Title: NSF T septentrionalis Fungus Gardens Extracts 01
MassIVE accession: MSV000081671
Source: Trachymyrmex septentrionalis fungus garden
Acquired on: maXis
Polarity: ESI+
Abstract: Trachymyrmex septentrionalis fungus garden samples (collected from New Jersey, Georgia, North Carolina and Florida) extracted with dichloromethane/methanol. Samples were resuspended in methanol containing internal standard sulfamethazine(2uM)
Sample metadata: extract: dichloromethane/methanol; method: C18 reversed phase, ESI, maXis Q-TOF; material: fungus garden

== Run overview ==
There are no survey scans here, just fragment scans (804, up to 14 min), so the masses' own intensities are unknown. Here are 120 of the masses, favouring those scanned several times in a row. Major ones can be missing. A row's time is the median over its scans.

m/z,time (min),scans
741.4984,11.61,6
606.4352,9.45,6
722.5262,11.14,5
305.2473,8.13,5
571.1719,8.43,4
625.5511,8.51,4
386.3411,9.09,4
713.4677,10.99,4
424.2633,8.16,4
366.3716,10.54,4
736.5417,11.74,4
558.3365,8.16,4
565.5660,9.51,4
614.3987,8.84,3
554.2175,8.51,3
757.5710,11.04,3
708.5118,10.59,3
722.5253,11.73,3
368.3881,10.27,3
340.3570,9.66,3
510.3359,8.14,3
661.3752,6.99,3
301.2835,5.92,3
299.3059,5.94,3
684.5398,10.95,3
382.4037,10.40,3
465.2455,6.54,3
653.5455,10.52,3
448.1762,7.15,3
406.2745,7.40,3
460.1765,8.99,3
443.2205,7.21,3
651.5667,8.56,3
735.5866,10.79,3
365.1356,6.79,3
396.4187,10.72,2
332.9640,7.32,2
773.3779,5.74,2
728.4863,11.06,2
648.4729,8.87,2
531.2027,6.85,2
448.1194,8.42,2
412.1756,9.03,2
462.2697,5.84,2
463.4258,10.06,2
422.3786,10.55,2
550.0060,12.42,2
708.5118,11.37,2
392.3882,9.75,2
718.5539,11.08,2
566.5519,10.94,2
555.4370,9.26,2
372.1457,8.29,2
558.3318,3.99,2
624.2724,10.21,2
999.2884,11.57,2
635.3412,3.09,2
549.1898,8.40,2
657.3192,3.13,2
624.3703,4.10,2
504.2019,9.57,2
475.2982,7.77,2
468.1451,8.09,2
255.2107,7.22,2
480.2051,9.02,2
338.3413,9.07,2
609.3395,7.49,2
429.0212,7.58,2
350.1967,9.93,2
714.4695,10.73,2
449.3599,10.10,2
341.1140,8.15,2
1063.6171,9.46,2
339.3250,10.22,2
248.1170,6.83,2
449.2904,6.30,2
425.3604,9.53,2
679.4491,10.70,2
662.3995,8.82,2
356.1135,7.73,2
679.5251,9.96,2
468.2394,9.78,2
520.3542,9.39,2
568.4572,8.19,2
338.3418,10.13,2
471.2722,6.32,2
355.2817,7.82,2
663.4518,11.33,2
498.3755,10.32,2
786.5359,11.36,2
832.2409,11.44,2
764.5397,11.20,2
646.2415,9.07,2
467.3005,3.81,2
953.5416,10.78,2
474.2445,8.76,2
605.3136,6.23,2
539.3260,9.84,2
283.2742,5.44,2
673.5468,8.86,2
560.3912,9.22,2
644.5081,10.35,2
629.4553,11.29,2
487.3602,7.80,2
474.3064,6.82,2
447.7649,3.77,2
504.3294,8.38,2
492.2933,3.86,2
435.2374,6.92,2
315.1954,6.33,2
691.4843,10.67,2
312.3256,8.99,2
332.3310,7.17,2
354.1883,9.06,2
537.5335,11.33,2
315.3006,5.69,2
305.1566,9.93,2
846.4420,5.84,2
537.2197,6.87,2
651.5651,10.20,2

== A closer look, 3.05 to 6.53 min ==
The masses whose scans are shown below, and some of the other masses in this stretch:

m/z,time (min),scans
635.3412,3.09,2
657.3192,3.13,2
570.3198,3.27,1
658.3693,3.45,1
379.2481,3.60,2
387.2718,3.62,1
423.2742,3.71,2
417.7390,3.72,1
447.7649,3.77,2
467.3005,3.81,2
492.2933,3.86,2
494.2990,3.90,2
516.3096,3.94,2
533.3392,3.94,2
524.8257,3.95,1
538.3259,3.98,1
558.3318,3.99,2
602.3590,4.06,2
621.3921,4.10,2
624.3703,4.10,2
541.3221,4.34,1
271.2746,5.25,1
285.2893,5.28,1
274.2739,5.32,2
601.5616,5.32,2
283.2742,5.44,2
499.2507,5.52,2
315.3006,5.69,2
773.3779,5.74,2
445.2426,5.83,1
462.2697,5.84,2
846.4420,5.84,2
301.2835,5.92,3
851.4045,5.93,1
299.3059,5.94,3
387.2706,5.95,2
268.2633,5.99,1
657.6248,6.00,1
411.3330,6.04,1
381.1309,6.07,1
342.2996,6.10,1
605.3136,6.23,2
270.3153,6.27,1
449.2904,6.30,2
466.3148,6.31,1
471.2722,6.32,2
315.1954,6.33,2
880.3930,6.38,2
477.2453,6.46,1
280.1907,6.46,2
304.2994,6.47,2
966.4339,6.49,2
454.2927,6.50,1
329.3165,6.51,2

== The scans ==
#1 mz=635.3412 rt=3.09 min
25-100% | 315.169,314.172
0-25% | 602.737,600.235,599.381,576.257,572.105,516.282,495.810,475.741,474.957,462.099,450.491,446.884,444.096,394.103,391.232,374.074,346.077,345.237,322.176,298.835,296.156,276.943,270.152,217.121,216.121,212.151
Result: C30H47N6O9+; most likely C30H46N6O9 as [M+H]+. No structure assigned. This scan alone may not settle the call. Estimated probability 0.87.
Chance of each structure for C30H46N6O9 [M+H]+: CC(C)CC(NC(=O)C1CCCN1C(=O)C1CCC(=O)N1)C(=O)N1CCCC1C(=O)N1CCCC1C(=O)NC(C(=O)O)C(C)O (in silico): 0.11; not listed: 0.89
Fragment ions: 516.282 = C26H38N5O6+; 346.077 = C14H12N5O6+; 322.176 = C16H24N3O4+; 315.169 = C18H23N2O3+; 296.156 = C9H22N5O6+; 217.121 = C12H15N3O+•; 212.151 = C9H18N5O+

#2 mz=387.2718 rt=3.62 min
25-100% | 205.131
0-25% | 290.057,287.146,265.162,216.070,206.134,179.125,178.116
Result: Best ion formula, uncertain: C20H36N4NaO2+. This scan alone may not settle the call. Estimated probability 0.76.
Fragment ions: 205.131 = C10H18N2NaO+

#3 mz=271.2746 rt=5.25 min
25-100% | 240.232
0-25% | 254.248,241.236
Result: C16H35N2O+; most likely C16H34N2O as [M+H]+. No structure assigned. Estimated probability 1.00.
Fragment ions: 254.248 = C16H32NO+; 240.232 = C15H30NO+

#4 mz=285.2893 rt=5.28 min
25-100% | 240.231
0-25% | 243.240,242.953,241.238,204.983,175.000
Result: C17H37N2O+; most likely C17H36N2O as [M+H]+. No structure assigned. This scan alone may not settle the call. Estimated probability 0.76.
Chance of each structure for C17H36N2O [M+H]+: N-[3-(Dimethylamino)propyl]dodecanamide, CCCCCCCCCCCC(=O)NCCCN(C)C: 0.25; N-[2-(dimethylamino)ethyl]tridecanamide, CCCCCCCCCCCCC(=O)NCCN(C)C: 0.10; N-[3-(ethylamino)propyl]dodecanamide, CCCCCCCCCCCC(=O)NCCCNCC: 0.03; not listed: 0.62
Fragment ions: 240.231 = C15H30NO+

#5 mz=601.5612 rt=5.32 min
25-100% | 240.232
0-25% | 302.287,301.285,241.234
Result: Best ion formula, uncertain: C34H73N4O4+. Estimated probability 0.87.
Fragment ions: 301.285 = C17H37N2O2+; 240.232 = C15H30NO+

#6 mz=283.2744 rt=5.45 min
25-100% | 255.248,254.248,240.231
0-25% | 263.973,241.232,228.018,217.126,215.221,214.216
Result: C17H35N2O+; most likely C17H34N2O as [M+H]+. No structure assigned. Estimated probability 0.85.
Chance of each structure for C17H34N2O [M+H]+: 1-(1,4-diazepan-1-yl)dodecan-1-one, CCCCCCCCCCCC(=O)N1CCCNCC1: 0.19; N-methyl-N-pyrrolidin-3-yldodecanamide, CCCCCCCCCCCC(=O)N(C)C1CCNC1: 0.04; not listed: 0.77
Fragment ions: 254.248 = C16H32NO+; 240.231 = C15H30NO+; 214.216 = C13H28NO+

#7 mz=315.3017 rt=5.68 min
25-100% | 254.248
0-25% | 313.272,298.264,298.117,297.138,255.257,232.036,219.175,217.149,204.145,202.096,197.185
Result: Best ion formula, uncertain: C18H39N2O2+. This scan alone may not settle the call. Estimated probability 0.71.
Fragment ions: 254.248 = C16H32NO+

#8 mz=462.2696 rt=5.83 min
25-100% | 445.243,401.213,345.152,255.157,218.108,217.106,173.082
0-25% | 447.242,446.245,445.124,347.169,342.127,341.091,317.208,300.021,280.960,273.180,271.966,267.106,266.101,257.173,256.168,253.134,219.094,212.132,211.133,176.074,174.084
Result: Losses from the precursor: NH3 to 445.243. No formula scored well. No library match.

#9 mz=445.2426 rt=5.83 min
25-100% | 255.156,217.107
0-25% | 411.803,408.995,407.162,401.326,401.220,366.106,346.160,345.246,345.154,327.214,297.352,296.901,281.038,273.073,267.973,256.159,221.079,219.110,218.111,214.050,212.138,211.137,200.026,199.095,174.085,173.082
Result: Best ion formula, uncertain: C22H37O9+. Another ion of the same compound would help confirm this. Estimated probability 0.78.
Fragment ions: 345.154 = C16H25O8+; 217.107 = C10H17O5+; 199.095 = C10H15O4+

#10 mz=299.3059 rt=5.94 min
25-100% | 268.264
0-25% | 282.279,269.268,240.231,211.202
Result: C18H39N2O+; most likely C18H38N2O as [M+H]+. No structure assigned. Estimated probability 0.98.
Chance of each structure for C18H38N2O [M+H]+: N-[3-(methylamino)propyl]tetradecanamide, CCCCCCCCCCCCCC(=O)NCCCNC: 0.50; not listed: 0.50
Fragment ions: 282.279 = C18H36NO+; 268.264 = C17H34NO+; 240.231 = C15H30NO+

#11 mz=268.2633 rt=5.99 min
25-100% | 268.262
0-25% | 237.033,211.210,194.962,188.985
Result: Best ion formula, uncertain: C17H34NO+. May be an in-source fragment.

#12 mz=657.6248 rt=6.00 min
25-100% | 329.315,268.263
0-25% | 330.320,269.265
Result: Best ion formula, uncertain: C38H81N4O4+. Estimated probability 0.82. Likely class: Fatty Acyls.
Fragment ions: 329.315 = C19H41N2O2+; 268.263 = C17H34NO+

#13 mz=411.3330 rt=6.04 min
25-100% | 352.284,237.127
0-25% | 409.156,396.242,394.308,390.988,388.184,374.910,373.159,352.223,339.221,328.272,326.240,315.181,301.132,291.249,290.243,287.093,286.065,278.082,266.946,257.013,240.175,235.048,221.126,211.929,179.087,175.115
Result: Best ion formula, uncertain: C22H43N4O3+. This scan alone may not settle the call. Some main peaks are unassigned, so the spectrum may be mixed.

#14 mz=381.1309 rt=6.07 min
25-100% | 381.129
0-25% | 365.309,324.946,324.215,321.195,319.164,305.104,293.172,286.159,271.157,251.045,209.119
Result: Best ion formula, uncertain: C20H22NaO6+. This scan alone may not settle the call.

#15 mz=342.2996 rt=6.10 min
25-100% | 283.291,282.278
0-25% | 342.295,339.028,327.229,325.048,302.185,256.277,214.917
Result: Best ion formula, uncertain: C20H40NO3+. Estimated probability 0.89.
Fragment ions: 282.278 = C18H36NO+

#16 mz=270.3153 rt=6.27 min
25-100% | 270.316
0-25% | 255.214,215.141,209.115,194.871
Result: The ion is C18H40N+.

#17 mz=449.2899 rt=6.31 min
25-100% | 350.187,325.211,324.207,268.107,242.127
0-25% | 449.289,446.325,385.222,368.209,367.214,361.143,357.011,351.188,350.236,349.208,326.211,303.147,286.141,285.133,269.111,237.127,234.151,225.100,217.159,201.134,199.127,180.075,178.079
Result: Tentatively O=C(Nc1ccc(Cc2ccc(NC(=O)NC3CCCCC3)cc2)cc1)NC1CCCCC1 (C27H36N4O2, [M+H]+). Estimated probability 0.54.
Chance of each structure for C27H36N4O2 [M+H]+: O=C(Nc1ccc(Cc2ccc(NC(=O)NC3CCCCC3)cc2)cc1)NC1CCCCC1: 0.54; not listed: 0.46
Fragment ions: 449.289 = C27H37N4O2+ (precursor); 367.214 = C21H27N4O2+; 350.187 = C21H24N3O2+; 324.207 = C20H26N3O+; 285.133 = C15H17N4O2+; 268.107 = C15H14N3O2+; 242.127 = C14H16N3O+

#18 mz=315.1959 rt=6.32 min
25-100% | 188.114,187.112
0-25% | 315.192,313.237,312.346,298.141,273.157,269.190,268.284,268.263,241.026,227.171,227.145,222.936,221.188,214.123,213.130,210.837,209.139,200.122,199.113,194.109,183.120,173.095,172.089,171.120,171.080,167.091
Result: Tentatively CC(C)c1ccc2c(c1)C(=O)CC1C(C)(C(=O)O)CCCC21C or a related isomer (C20H26O3, [M+H]+). Estimated probability 0.58. Likely class: Prenol lipids.
Chance of each structure for C20H26O3 [M+H]+: CC(C)c1ccc2c(c1)C(=O)CC1C(C)(C(=O)O)CCCC21C: 0.43; CC(C)c1ccc2c(c1)C(=O)C(O)C1C(C)(C=O)CCCC21C: 0.05; 12-Oxograndiflorenic acid, C=C1CC23CCC4C(C)(C(=O)O)CCCC4(C)C2=CC(=O)C1C3: 0.03; not listed: 0.49
Fragment ions: 315.192 = C20H27O3+ (precursor); 269.190 = C19H25O+; 187.112 = C13H15O+; 171.080 = C12H11O+

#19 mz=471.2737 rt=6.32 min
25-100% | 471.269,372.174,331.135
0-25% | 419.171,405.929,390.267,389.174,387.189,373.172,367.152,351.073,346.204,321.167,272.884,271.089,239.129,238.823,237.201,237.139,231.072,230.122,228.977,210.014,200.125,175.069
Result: Appears at about the same time as scan 17, and the two masses fit one molecule, C27H36N4O2, as [M+H]+ there and [M+Na]+ here. Going by this scan only: Best ion formula, uncertain: C26H40NaO6+. This scan alone may not settle the call. Some main peaks are unassigned, so the spectrum may be mixed.

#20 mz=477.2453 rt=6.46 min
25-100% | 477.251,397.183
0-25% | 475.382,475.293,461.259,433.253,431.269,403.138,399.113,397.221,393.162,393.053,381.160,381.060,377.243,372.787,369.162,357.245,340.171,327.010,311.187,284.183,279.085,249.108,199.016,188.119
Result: Candidate ion formulas, none certain: C22H41N2O5S2+, score 0.21. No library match.

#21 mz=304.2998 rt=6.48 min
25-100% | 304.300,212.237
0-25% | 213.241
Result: The ion is C21H38N+. Estimated probability 0.98. Likely class: Benzene and substituted derivatives. This scan alone may not settle the call.
Fragment ions: 304.300 = C21H38N+ (precursor); 212.237 = C14H30N+

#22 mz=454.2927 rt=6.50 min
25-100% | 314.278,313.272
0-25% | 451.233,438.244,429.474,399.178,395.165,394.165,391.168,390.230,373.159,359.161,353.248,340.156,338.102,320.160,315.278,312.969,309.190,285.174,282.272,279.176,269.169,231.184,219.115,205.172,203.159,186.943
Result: LPE 16:0, C21H44NO7P, [M+H]+; lysophosphatidylethanolamine by its class-specific fragments. The spectrum gives chain length, not branching or attachment site.
Fragment ions: 313.272 = C19H37O3+; 219.115 = C10H20O3P+

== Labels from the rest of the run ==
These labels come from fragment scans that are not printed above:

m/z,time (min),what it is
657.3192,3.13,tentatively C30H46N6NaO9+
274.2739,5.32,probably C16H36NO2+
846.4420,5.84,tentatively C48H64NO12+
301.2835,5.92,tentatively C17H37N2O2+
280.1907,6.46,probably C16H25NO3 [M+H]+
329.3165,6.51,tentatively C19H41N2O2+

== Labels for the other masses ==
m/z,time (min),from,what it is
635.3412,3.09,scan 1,probably C30H46N6O9 [M+H]+
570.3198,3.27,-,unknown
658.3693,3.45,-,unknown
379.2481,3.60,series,"likely an ethoxylated polymer, one of a series with steps of C2H4O"
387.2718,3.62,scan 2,tentatively C20H36N4NaO2+
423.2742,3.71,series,"likely an ethoxylated polymer, one of a series with steps of C2H4O"
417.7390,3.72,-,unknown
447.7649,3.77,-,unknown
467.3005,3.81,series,"likely an ethoxylated polymer, one of a series with steps of C2H4O"
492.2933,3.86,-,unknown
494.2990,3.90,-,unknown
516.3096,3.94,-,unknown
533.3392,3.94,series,"likely an ethoxylated polymer, one of a series with steps of C2H4O"
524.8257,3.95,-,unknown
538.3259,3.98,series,"likely an ethoxylated polymer, one of a series with steps of C2H4O"
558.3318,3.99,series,"likely an ethoxylated polymer, one of a series with steps of C2H4O"
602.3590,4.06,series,"likely an ethoxylated polymer, one of a series with steps of C2H4O"
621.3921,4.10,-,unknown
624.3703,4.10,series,"likely an ethoxylated polymer, one of a series with steps of C2H4O"
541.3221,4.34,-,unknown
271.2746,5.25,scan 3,probably C16H34N2O [M+H]+
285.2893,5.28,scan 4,probably C17H36N2O [M+H]+
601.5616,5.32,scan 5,tentatively C34H73N4O4+
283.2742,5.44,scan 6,probably C17H34N2O [M+H]+
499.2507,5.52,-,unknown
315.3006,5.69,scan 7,tentatively C18H39N2O2+
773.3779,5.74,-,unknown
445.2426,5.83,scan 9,tentatively C22H37O9+
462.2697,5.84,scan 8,unknown
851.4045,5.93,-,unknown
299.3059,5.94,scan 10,probably C18H38N2O [M+H]+
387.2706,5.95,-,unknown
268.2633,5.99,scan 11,tentatively C17H34NO+
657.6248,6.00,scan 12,tentatively C38H81N4O4+
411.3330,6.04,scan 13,tentatively C22H43N4O3+ (the spectrum may be mixed)
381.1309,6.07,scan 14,tentatively C20H22NaO6+
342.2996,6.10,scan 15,tentatively C20H40NO3+
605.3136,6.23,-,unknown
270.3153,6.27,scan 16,probably C18H40N+
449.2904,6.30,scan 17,"tentatively O=C(Nc1ccc(Cc2ccc(NC(=O)NC3CCCCC3)cc2)cc1)NC1CCCCC1, C27H36N4O2 [M+H]+, usually a lab contaminant"
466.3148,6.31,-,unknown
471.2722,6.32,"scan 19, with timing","tentatively C26H40NaO6+ (the spectrum may be mixed), though it may just be [M+Na]+ of the molecule that gives 449.2904 (C27H36N4O2), usually a lab contaminant"
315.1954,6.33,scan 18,"tentatively CC(C)c1ccc2c(c1)C(=O)CC1C(C)(C(=O)O)CCCC21C or an isomer, C20H26O3 [M+H]+"
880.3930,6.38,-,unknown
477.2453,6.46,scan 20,unknown
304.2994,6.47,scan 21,probably C21H38N+
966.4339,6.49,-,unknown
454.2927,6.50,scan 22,"LPE 16:0, C21H44NO7P [M+H]+"